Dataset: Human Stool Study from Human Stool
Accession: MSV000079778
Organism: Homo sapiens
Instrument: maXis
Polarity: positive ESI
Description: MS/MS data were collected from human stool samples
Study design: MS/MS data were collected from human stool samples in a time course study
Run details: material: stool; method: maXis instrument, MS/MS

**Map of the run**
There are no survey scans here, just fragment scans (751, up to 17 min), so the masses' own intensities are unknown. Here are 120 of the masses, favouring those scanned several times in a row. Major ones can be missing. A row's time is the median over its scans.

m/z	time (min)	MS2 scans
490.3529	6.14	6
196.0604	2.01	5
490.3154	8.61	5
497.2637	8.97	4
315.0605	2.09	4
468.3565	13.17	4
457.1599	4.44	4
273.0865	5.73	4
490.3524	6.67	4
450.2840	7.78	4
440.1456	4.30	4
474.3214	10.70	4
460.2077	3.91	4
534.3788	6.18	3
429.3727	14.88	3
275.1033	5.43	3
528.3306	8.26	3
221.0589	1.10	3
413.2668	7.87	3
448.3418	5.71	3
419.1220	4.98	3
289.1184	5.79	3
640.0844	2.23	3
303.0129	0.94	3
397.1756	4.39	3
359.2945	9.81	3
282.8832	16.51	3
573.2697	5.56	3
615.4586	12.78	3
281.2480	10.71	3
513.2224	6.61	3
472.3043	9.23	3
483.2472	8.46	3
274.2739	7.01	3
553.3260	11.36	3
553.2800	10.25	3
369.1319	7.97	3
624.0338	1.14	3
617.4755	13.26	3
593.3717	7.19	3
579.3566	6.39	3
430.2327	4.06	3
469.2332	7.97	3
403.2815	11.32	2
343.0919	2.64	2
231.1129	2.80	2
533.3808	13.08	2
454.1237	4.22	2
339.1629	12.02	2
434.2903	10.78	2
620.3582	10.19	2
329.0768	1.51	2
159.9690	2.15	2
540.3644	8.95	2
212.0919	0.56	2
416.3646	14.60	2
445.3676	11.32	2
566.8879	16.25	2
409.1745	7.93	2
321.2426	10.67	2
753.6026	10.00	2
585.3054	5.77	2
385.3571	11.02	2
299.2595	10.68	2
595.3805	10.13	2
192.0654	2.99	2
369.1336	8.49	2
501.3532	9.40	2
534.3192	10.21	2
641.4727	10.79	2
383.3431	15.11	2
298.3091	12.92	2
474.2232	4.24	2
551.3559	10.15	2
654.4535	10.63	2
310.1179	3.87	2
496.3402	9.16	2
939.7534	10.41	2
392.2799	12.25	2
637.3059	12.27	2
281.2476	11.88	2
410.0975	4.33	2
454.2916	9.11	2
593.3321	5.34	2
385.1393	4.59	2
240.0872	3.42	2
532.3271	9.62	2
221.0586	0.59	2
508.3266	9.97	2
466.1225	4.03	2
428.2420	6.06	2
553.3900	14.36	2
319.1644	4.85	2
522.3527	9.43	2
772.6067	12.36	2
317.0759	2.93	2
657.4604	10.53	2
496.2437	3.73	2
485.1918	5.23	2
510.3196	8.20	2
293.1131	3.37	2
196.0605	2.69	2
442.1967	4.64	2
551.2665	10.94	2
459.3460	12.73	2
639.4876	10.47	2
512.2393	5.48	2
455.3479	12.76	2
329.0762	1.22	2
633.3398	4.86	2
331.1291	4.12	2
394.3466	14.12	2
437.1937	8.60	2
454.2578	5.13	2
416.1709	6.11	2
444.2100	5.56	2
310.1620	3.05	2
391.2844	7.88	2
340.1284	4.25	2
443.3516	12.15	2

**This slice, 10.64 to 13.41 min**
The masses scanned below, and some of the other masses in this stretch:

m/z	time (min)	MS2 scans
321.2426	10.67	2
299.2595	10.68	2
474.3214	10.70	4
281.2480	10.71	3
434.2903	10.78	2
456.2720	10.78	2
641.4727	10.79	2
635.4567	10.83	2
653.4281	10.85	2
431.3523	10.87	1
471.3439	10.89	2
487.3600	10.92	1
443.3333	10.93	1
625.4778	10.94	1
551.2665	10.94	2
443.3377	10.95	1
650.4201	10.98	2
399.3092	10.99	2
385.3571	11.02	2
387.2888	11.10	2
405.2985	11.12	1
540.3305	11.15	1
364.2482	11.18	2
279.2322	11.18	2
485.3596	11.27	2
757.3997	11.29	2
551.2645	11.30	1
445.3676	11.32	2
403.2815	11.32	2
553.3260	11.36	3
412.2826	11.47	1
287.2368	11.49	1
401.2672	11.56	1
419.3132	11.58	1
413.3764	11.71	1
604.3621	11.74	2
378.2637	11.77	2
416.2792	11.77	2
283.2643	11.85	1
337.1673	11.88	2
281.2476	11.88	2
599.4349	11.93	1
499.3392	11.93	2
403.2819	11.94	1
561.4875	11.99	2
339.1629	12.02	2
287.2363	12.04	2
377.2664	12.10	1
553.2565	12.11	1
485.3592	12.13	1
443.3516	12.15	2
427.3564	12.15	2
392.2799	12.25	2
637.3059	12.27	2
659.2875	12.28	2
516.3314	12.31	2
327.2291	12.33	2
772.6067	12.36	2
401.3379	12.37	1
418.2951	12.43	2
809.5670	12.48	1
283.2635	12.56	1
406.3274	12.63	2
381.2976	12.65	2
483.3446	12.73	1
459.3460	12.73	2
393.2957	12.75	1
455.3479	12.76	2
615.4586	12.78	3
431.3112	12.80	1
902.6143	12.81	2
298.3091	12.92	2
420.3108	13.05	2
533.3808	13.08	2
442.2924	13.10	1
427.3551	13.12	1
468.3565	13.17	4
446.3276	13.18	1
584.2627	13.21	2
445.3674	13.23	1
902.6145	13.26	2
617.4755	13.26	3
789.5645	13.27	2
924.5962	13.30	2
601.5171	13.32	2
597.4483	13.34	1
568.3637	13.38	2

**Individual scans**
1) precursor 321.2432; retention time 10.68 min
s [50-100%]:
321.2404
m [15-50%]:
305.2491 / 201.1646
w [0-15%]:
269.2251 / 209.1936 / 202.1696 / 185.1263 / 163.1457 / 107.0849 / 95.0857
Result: Tentative composition C20H33O3+.

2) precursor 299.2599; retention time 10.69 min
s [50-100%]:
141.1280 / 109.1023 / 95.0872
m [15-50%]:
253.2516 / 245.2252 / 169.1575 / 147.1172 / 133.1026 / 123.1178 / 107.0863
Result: [M+H]+ of C18H34O3; best candidate, uncertain: 10-Oxooctadecanoic acid, CCCCCCCCC(=O)CCCCCCCCC(=O)O. This scan alone may not settle the call.
Annotated peaks: m/z 253.2516 C17H33O+ (CH2O2 lost); m/z 245.2252 C18H29+ (3 H2O lost); m/z 169.1575 C11H21O+; m/z 147.1172 C11H15+; m/z 141.1280 C9H17O+; m/z 133.1026 C10H13+; m/z 123.1178 C9H15+; m/z 109.1023 C8H13+; m/z 107.0863 C8H11+; m/z 95.0872 C7H11+
Candidates for C18H34O3 [M+H]+, with the chance of each: 10-Oxooctadecanoic acid, CCCCCCCCC(=O)CCCCCCCCC(=O)O, p=57%; FA 18:1+1O, CCCCCCCCC1OC1CCCCCCCC(=O)O, p=3%; not listed, p=40%

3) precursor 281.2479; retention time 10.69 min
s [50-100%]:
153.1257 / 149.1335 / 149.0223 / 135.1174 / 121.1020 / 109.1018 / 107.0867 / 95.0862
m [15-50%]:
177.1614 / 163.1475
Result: Tentative composition C18H33O2+.
Annotated peaks: m/z 163.1475 C12H19+; m/z 153.1257 C10H17O+; m/z 149.1335 C11H17+; m/z 135.1174 C10H15+; m/z 121.1020 C9H13+; m/z 109.1018 C8H13+; m/z 107.0867 C8H11+; m/z 95.0862 C7H11+

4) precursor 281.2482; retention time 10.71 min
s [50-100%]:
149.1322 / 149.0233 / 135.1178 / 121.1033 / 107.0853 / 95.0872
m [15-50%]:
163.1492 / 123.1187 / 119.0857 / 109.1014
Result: Tentative composition C18H33O2+.
Annotated peaks: m/z 163.1492 C12H19+; m/z 149.1322 C11H17+; m/z 135.1178 C10H15+; m/z 123.1187 C9H15+; m/z 119.0857 C9H11+; m/z 109.1014 C8H13+; m/z 107.0853 C8H11+; m/z 95.0872 C7H11+

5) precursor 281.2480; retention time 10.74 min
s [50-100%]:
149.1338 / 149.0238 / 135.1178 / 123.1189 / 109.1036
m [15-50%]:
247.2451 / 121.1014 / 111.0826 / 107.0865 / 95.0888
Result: The ion is C18H33O2+. Some main peaks are unassigned, so the spectrum may be mixed.

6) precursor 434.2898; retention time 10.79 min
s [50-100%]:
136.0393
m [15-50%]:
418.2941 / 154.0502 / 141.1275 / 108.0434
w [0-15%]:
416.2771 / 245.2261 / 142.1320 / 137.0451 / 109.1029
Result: The ion is C25H40NO5+. Likely class: Benzene and substituted derivatives.
Annotated peaks: m/z 416.2771 C25H38NO4+ (H2O lost); m/z 245.2261 C18H29+; m/z 154.0502 C7H8NO3+; m/z 141.1275 C9H17O+; m/z 136.0393 C7H6NO2+; m/z 109.1029 C8H13+; m/z 108.0434 C6H6NO+

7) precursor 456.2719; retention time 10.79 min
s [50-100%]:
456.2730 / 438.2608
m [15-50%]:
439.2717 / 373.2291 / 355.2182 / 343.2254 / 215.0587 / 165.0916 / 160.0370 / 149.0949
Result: Likely formula C25H39NO5 ([M+Na]+, ion C25H39NNaO5+). Likely class: Benzene and substituted derivatives. This ion alone may not settle the call.
Annotated peaks: m/z 456.2730 C25H39NNaO5+ precursor; m/z 438.2608 C25H37NNaO4+ (H2O lost); m/z 165.0916 C10H13O2+; m/z 160.0370 C7H7NNaO2+

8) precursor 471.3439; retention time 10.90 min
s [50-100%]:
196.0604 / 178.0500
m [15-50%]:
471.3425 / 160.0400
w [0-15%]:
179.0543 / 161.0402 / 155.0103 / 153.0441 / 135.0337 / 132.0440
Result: Tentative composition C30H47O4+. This scan alone may not settle the call. Some main peaks are unassigned, so the spectrum may be mixed.

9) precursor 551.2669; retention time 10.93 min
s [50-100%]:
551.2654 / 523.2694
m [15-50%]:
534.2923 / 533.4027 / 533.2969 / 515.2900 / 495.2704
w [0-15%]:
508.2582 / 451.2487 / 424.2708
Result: Losses from the precursor: CO to 523.2694, HCl to 515.2900, HNCO to 508.2582.

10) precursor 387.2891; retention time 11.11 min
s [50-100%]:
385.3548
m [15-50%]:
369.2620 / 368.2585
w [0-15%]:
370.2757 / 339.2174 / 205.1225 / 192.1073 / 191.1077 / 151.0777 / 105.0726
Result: Tentative composition C25H39O3+. Some main peaks are unassigned, so the spectrum may be mixed.

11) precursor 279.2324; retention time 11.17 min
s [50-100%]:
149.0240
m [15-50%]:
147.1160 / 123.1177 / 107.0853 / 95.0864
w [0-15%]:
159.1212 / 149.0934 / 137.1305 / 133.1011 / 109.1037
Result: The ion is C18H31O2+. This scan alone may not settle the call. Some main peaks are unassigned, so the spectrum may be mixed.

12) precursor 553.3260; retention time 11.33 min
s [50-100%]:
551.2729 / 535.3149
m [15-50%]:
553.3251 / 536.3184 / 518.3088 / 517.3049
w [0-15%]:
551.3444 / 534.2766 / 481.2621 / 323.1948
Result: Losses from the precursor: H2O to 535.3149, 2 H2O to 517.3049.

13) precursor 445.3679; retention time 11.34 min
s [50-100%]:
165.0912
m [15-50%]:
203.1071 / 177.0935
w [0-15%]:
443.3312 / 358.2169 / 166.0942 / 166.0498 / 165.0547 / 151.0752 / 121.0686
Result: Tentative composition C29H49O3+.
Annotated peaks: m/z 203.1071 C13H15O2+; m/z 165.0912 C10H13O2+; m/z 165.0547 C9H9O3+; m/z 151.0752 C9H11O2+

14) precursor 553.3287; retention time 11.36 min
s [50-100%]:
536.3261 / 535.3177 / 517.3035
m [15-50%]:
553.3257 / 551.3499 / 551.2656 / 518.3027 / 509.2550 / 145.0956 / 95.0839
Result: Losses from the precursor: H2O to 535.3177. By mass alone: 145.0956 C6H13N2O2+.

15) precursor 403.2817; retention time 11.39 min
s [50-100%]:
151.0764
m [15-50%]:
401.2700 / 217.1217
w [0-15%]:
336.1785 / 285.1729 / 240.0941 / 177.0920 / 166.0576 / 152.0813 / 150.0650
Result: Tentative composition C25H39O4+. This scan alone may not settle the call.

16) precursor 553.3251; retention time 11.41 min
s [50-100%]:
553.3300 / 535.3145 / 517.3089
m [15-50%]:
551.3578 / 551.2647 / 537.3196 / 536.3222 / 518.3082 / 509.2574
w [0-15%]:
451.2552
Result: Losses from the precursor: H2O to 535.3145, 2 H2O to 517.3089.

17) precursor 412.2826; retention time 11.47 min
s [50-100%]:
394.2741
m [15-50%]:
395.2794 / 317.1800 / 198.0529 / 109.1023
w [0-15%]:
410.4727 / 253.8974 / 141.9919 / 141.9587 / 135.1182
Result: Ranked ion formulas (unconfirmed): C19H43NO6P+ 0.75. If right, neutral C19H42NO6P, [M+H]+. Assuming C19H43NO6P+: fragments: 394.2741 C19H41NO5P+, 198.0529 C5H13NO5P+, 141.9919 CH5NO5P+, 135.1182 C10H15+, 109.1023 C8H13+. Losses from the precursor: H2O to 394.2741.

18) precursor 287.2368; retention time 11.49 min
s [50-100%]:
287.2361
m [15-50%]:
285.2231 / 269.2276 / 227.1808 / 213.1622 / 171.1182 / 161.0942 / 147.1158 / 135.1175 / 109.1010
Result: The ion is C20H31O+.
Annotated peaks: m/z 287.2361 C20H31O+ precursor; m/z 269.2276 C20H29+ (H2O lost); m/z 227.1808 C17H23+ (C3H8O lost); m/z 213.1622 C16H21+ (C4H10O lost); m/z 171.1182 C13H15+; m/z 147.1158 C11H15+; m/z 135.1175 C10H15+; m/z 109.1010 C8H13+
Candidates for C20H30O [M+H]+, with the chance of each: CC=C(C)C=CC=C(C)C=CC1=C(C)CCCC1(C)CO, p=15%; C=C(C=CC1=C(C)CCCC1(C)C)CC=CC(C)=CCO, p=10%; not listed, p=75%

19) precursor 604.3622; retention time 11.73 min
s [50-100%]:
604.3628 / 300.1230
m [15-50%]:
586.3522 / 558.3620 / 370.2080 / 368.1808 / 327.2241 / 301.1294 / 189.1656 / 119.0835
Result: Losses from the precursor: H2O to 586.3522, CH2O2 to 558.3620.

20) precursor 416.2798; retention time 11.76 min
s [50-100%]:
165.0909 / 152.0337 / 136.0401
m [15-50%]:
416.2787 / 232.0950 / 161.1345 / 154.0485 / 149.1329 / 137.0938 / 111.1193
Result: Likely formula C25H37NO4 ([M+H]+, ion C25H38NO4+). Likely class: Benzene and substituted derivatives. This scan alone may not settle the call.
Annotated peaks: m/z 416.2787 C25H38NO4+ precursor; m/z 232.0950 C13H14NO3+; m/z 165.0909 C10H13O2+; m/z 161.1345 C12H17+; m/z 154.0485 C7H8NO3+; m/z 152.0337 C7H6NO3+; m/z 149.1329 C11H17+; m/z 136.0401 C7H6NO2+

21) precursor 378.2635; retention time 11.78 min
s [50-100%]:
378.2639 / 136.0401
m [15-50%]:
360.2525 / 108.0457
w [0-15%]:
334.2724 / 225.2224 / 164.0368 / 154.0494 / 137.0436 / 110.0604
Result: Likely formula C22H35NO4 ([M+H]+, ion C22H36NO4+). Likely class: Benzene and substituted derivatives.
Annotated peaks: m/z 378.2639 C22H36NO4+ precursor; m/z 360.2525 C22H34NO3+ (H2O lost); m/z 334.2724 C21H36NO2+ (CO2 lost); m/z 225.2224 C15H29O+; m/z 154.0494 C7H8NO3+; m/z 136.0401 C7H6NO2+; m/z 110.0604 C6H8NO+; m/z 108.0457 C6H6NO+
Candidates for C22H35NO4 [M+H]+, with the chance of each: CCCCCCCCCCCCCCC(=O)Nc1ccc(O)c(C(=O)O)c1 (in silico), p=15%; not listed, p=85%

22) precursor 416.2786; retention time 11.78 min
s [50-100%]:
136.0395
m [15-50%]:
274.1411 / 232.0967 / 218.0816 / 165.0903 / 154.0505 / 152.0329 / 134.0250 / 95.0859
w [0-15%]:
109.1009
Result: Likely formula C25H37NO4 ([M+H]+, ion C25H38NO4+). Likely class: Benzene and substituted derivatives.
Annotated peaks: m/z 274.1411 C16H20NO3+; m/z 232.0967 C13H14NO3+; m/z 218.0816 C12H12NO3+; m/z 165.0903 C10H13O2+; m/z 154.0505 C7H8NO3+; m/z 152.0329 C7H6NO3+; m/z 136.0395 C7H6NO2+; m/z 134.0250 C7H4NO2+; m/z 109.1009 C8H13+; m/z 95.0859 C7H11+

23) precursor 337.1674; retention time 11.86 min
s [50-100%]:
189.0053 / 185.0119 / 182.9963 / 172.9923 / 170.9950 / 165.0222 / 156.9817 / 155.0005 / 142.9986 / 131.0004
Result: Likely metal adduct ion.

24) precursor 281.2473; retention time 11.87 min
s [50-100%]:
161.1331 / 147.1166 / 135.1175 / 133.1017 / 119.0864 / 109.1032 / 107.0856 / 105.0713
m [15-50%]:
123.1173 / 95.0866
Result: The ion is C18H33O2+.
Annotated peaks: m/z 147.1166 C11H15+; m/z 135.1175 C10H15+; m/z 133.1017 C10H13+; m/z 123.1173 C9H15+; m/z 119.0864 C9H11+; m/z 109.1032 C8H13+; m/z 107.0856 C8H11+; m/z 105.0713 C8H9+; m/z 95.0866 C7H11+

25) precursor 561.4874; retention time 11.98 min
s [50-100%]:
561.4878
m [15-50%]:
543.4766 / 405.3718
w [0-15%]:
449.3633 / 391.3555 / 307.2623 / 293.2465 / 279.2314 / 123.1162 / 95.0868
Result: The ion is C36H65O4+. Likely class: Fatty Acyls.
Annotated peaks: m/z 561.4878 C36H65O4+ precursor; m/z 543.4766 C36H63O3+ (H2O lost); m/z 449.3633 C28H49O4+; m/z 405.3718 C27H49O2+; m/z 391.3555 C26H47O2+; m/z 307.2623 C20H35O2+; m/z 293.2465 C19H33O2+; m/z 279.2314 C18H31O2+; m/z 123.1162 C9H15+; m/z 95.0868 C7H11+

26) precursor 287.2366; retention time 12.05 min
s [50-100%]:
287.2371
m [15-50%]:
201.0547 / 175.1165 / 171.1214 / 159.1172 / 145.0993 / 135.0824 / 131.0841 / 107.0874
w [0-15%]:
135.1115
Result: The ion is C20H31O+.

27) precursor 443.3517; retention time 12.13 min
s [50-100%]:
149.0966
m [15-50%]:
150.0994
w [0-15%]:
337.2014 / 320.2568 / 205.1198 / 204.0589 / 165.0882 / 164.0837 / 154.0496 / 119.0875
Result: Tentative composition C29H47O3+.
Annotated peaks: m/z 149.0966 C10H13O+; m/z 119.0875 C9H11+
Candidates for C29H46O3 [M+H]+, with the chance of each: 7-Oxocholesteryl acetate, CC(=O)OC1CCC2(C)C(=CC(=O)C3C2CCC2(C)C(C(C)CCCC(C)C)CCC32)C1, p=47%; not listed, p=53%

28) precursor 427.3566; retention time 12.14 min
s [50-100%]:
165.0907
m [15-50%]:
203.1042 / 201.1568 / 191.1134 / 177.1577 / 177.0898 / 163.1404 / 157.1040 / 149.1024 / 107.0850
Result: Tentative composition C29H47O2+. Some main peaks are unassigned, so the spectrum may be mixed.

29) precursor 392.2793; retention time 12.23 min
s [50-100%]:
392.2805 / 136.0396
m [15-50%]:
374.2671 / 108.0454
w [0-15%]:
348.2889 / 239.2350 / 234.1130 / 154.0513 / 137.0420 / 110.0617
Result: The ion is C23H38NO4+. Likely class: Benzene and substituted derivatives.
Annotated peaks: m/z 392.2805 C23H38NO4+ precursor; m/z 374.2671 C23H36NO3+ (H2O lost); m/z 348.2889 C22H38NO2+ (CO2 lost); m/z 239.2350 C16H31O+; m/z 234.1130 C13H16NO3+; m/z 154.0513 C7H8NO3+; m/z 136.0396 C7H6NO2+; m/z 110.0617 C6H8NO+; m/z 108.0454 C6H6NO+

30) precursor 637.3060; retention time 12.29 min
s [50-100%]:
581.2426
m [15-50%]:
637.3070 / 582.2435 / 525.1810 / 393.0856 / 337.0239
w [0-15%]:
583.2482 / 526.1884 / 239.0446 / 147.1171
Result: Tentative composition C33H51O8P2+.
Annotated peaks: m/z 637.3070 C33H51O8P2+ precursor; m/z 581.2426 C29H43O8P2+ (C4H8 lost); m/z 525.1810 C25H35O8P2+; m/z 393.0856 C15H23O8P2+; m/z 147.1171 C11H15+

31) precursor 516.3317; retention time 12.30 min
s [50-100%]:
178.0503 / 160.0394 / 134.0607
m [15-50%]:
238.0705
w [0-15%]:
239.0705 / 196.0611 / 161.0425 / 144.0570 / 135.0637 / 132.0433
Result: Ranked ion formulas (unconfirmed): C27H50NO6S+ 0.22.

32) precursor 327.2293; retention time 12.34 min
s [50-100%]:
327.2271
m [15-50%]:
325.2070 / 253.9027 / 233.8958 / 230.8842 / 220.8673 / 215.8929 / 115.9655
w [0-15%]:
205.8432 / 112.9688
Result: Tentative composition C20H32NaO2+. This scan alone may not settle the call. Some main peaks are unassigned, so the spectrum may be mixed.

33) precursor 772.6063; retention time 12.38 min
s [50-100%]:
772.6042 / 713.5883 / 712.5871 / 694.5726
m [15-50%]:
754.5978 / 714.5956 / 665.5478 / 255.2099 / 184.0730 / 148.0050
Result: Losses from the precursor: H2O to 754.5978, C2H4O2 to 712.5871.

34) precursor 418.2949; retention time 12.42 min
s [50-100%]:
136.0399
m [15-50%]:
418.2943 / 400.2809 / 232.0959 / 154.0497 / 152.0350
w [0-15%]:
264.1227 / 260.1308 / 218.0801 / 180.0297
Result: The ion is C25H40NO4+. Likely class: Benzene and substituted derivatives.
Annotated peaks: m/z 418.2943 C25H40NO4+ precursor; m/z 400.2809 C25H38NO3+ (H2O lost); m/z 264.1227 C14H18NO4+; m/z 260.1308 C15H18NO3+; m/z 232.0959 C13H14NO3+; m/z 218.0801 C12H12NO3+; m/z 180.0297 C8H6NO4+; m/z 154.0497 C7H8NO3+; m/z 152.0350 C7H6NO3+; m/z 136.0399 C7H6NO2+

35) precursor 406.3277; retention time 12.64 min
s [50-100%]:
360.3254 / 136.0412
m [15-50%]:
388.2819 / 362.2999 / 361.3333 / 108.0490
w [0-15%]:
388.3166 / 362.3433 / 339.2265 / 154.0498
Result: Losses from the precursor: H2O to 388.3166, CH2O2 to 360.3254.

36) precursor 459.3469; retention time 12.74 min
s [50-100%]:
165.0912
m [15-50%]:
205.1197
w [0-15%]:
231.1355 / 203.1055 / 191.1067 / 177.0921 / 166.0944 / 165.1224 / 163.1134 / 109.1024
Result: Likely formula C29H46O4 ([M+H]+, ion C29H47O4+). Likely class: Prenol lipids.
Annotated peaks: m/z 203.1055 C13H15O2+; m/z 191.1067 C12H15O2+; m/z 177.0921 C11H13O2+; m/z 165.0912 C10H13O2+; m/z 163.1134 C11H15O+; m/z 109.1024 C8H13+
Candidates for C29H46O4 [M+H]+, with the chance of each: CC(=CCCC(C)CCCC(C)CCCC1(C)CCc2c(C)c(O)c(C)c(C)c2O1)C(=O)O (in silico), p=13%; Cc1c(C)c2c(c(C=O)c1O)CCC(C)(C(=O)CCC(C)CCCC(C)CCCC(C)C)O2, p=10%; not listed, p=77%

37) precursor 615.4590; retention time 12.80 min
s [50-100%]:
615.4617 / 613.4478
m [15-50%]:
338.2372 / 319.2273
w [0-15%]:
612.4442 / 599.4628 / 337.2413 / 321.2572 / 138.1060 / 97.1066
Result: Tentative composition C36H64NaO6+. This spectrum alone may not be enough to confirm it.

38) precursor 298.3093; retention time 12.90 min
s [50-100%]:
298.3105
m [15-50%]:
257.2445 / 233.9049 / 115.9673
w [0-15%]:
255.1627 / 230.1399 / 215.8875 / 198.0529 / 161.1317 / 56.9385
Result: Tentative composition C19H40NO+. Some main peaks are unassigned, so the spectrum may be mixed.

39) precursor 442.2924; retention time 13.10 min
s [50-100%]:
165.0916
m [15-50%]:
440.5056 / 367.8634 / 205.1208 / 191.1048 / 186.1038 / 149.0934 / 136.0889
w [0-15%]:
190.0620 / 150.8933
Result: [M+Na]+ of C25H41NO4; a weak lead is 2-hydroxy-5-(octadecanoylamino)benzoic acid, CCCCCCCCCCCCCCCCCC(=O)Nc1ccc(O)c(C(=O)O)c1 or something close to it. Likely class: Benzene and substituted derivatives. This ion alone may not settle the call.
Annotated peaks: m/z 165.0916 C10H13O2+; m/z 149.0934 C8H14NaO+

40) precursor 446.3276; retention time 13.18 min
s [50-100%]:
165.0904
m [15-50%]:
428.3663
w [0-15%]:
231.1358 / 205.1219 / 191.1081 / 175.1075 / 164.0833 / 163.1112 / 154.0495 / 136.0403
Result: Tentative composition C27H44NO4+.
Annotated peaks: m/z 231.1358 C15H19O2+; m/z 205.1219 C13H17O2+; m/z 191.1081 C12H15O2+; m/z 165.0904 C10H13O2+; m/z 163.1112 C11H15O+; m/z 154.0495 C7H8NO3+

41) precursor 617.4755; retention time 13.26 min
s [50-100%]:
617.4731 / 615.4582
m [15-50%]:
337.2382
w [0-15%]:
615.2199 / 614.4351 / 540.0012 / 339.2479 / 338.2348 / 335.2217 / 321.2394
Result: Tentative composition C36H66NaO6+. This scan alone may not settle the call.

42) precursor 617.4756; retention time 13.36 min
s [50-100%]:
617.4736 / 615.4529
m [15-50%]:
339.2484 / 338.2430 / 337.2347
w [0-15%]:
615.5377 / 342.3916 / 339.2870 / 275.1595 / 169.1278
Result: Tentative composition C36H66NaO6+. This scan alone may not settle the call.

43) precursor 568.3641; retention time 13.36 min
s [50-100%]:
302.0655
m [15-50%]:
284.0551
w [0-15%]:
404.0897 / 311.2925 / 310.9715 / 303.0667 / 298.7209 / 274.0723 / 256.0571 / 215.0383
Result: Ranked ion formulas (unconfirmed): C27H55NO9P+ 0.10.

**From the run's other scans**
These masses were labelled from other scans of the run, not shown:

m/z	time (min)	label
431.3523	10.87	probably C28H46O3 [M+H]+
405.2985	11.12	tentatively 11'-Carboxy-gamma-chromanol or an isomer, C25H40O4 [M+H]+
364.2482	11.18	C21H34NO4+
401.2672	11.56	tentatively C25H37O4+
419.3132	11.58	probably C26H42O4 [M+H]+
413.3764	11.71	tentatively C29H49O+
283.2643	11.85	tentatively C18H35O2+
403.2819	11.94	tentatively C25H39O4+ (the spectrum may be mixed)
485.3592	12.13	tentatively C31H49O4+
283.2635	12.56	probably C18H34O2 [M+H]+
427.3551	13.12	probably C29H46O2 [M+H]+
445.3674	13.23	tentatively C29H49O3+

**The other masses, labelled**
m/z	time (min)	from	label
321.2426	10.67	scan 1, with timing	tentatively C20H33O3+, though it may just be [M+Na]+ of the molecule that gives 299.2595 (tentatively 10-Oxooctadecanoic acid)
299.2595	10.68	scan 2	tentatively 10-Oxooctadecanoic acid, C18H34O3 [M+H]+
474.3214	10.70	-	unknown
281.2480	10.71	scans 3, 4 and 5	tentatively C18H33O2+
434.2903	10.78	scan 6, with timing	probably [M+H]+ of the molecule that gives 456.2720 (C25H39NO5)
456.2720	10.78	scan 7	probably C25H39NO5 [M+Na]+
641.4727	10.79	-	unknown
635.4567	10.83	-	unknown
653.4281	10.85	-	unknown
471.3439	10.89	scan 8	tentatively C30H47O4+ (the spectrum may be mixed)
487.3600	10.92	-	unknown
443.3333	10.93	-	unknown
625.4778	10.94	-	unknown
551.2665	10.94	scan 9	unknown
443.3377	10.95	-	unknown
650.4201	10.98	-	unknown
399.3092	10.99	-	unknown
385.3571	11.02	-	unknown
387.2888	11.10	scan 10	tentatively C25H39O3+ (the spectrum may be mixed)
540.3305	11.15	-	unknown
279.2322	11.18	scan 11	probably C18H31O2+ (the spectrum may be mixed)
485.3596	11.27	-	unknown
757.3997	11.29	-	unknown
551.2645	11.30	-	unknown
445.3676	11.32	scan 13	tentatively C29H49O3+
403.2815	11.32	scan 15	tentatively C25H39O4+
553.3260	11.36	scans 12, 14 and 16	unknown
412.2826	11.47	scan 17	unknown
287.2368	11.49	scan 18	C20H31O+
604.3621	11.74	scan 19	unknown
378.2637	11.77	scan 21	probably C22H35NO4 [M+H]+
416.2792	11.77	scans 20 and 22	probably C25H37NO4 [M+H]+
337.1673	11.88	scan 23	probably a metal adduct ion
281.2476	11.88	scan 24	C18H33O2+
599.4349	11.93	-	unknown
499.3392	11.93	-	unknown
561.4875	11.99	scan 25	C36H65O4+
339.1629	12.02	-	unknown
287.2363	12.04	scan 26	probably C20H31O+
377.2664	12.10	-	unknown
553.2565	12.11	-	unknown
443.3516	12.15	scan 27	tentatively C29H47O3+
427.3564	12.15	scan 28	tentatively C29H47O2+ (the spectrum may be mixed)
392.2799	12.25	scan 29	C23H38NO4+
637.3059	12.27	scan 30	tentatively C33H51O8P2+
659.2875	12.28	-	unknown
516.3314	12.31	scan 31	unknown
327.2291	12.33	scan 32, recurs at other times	tentatively C20H32NaO2+ (the spectrum may be mixed) (perhaps background, or a peak's tail)
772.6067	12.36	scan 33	unknown
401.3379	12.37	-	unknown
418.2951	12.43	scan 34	C25H40NO4+
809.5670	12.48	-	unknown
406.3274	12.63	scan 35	unknown
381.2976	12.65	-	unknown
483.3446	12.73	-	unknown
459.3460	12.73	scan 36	probably C29H46O4 [M+H]+
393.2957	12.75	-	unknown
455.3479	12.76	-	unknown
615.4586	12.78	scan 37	tentatively C36H64NaO6+
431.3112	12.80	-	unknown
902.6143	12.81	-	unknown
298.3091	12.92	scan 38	tentatively C19H40NO+ (the spectrum may be mixed)
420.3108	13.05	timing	probably [M+H]+ of the molecule that gives 442.2924 (tentatively 2-hydroxy-5-(octadecanoylamino)benzoic acid or an isomer)
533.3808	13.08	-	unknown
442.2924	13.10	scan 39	tentatively 2-hydroxy-5-(octadecanoylamino)benzoic acid or an isomer, C25H41NO4 [M+Na]+
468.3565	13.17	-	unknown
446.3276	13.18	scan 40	tentatively C27H44NO4+
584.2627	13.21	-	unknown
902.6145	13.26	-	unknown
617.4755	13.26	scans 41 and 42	tentatively C36H66NaO6+
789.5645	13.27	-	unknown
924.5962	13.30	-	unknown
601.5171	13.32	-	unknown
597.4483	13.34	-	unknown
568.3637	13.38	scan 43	unknown

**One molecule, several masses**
- At 10.78 min, 2 masses probably come from one molecule, C25H39NO5: 456.2720 [M+Na]+ and 434.2903 [M+H]+.
- At 13.10 min, 2 masses probably come from one molecule, tentatively 2-hydroxy-5-(octadecanoylamino)benzoic acid or an isomer (C25H41NO4): 442.2924 [M+Na]+ and 420.3108 [M+H]+.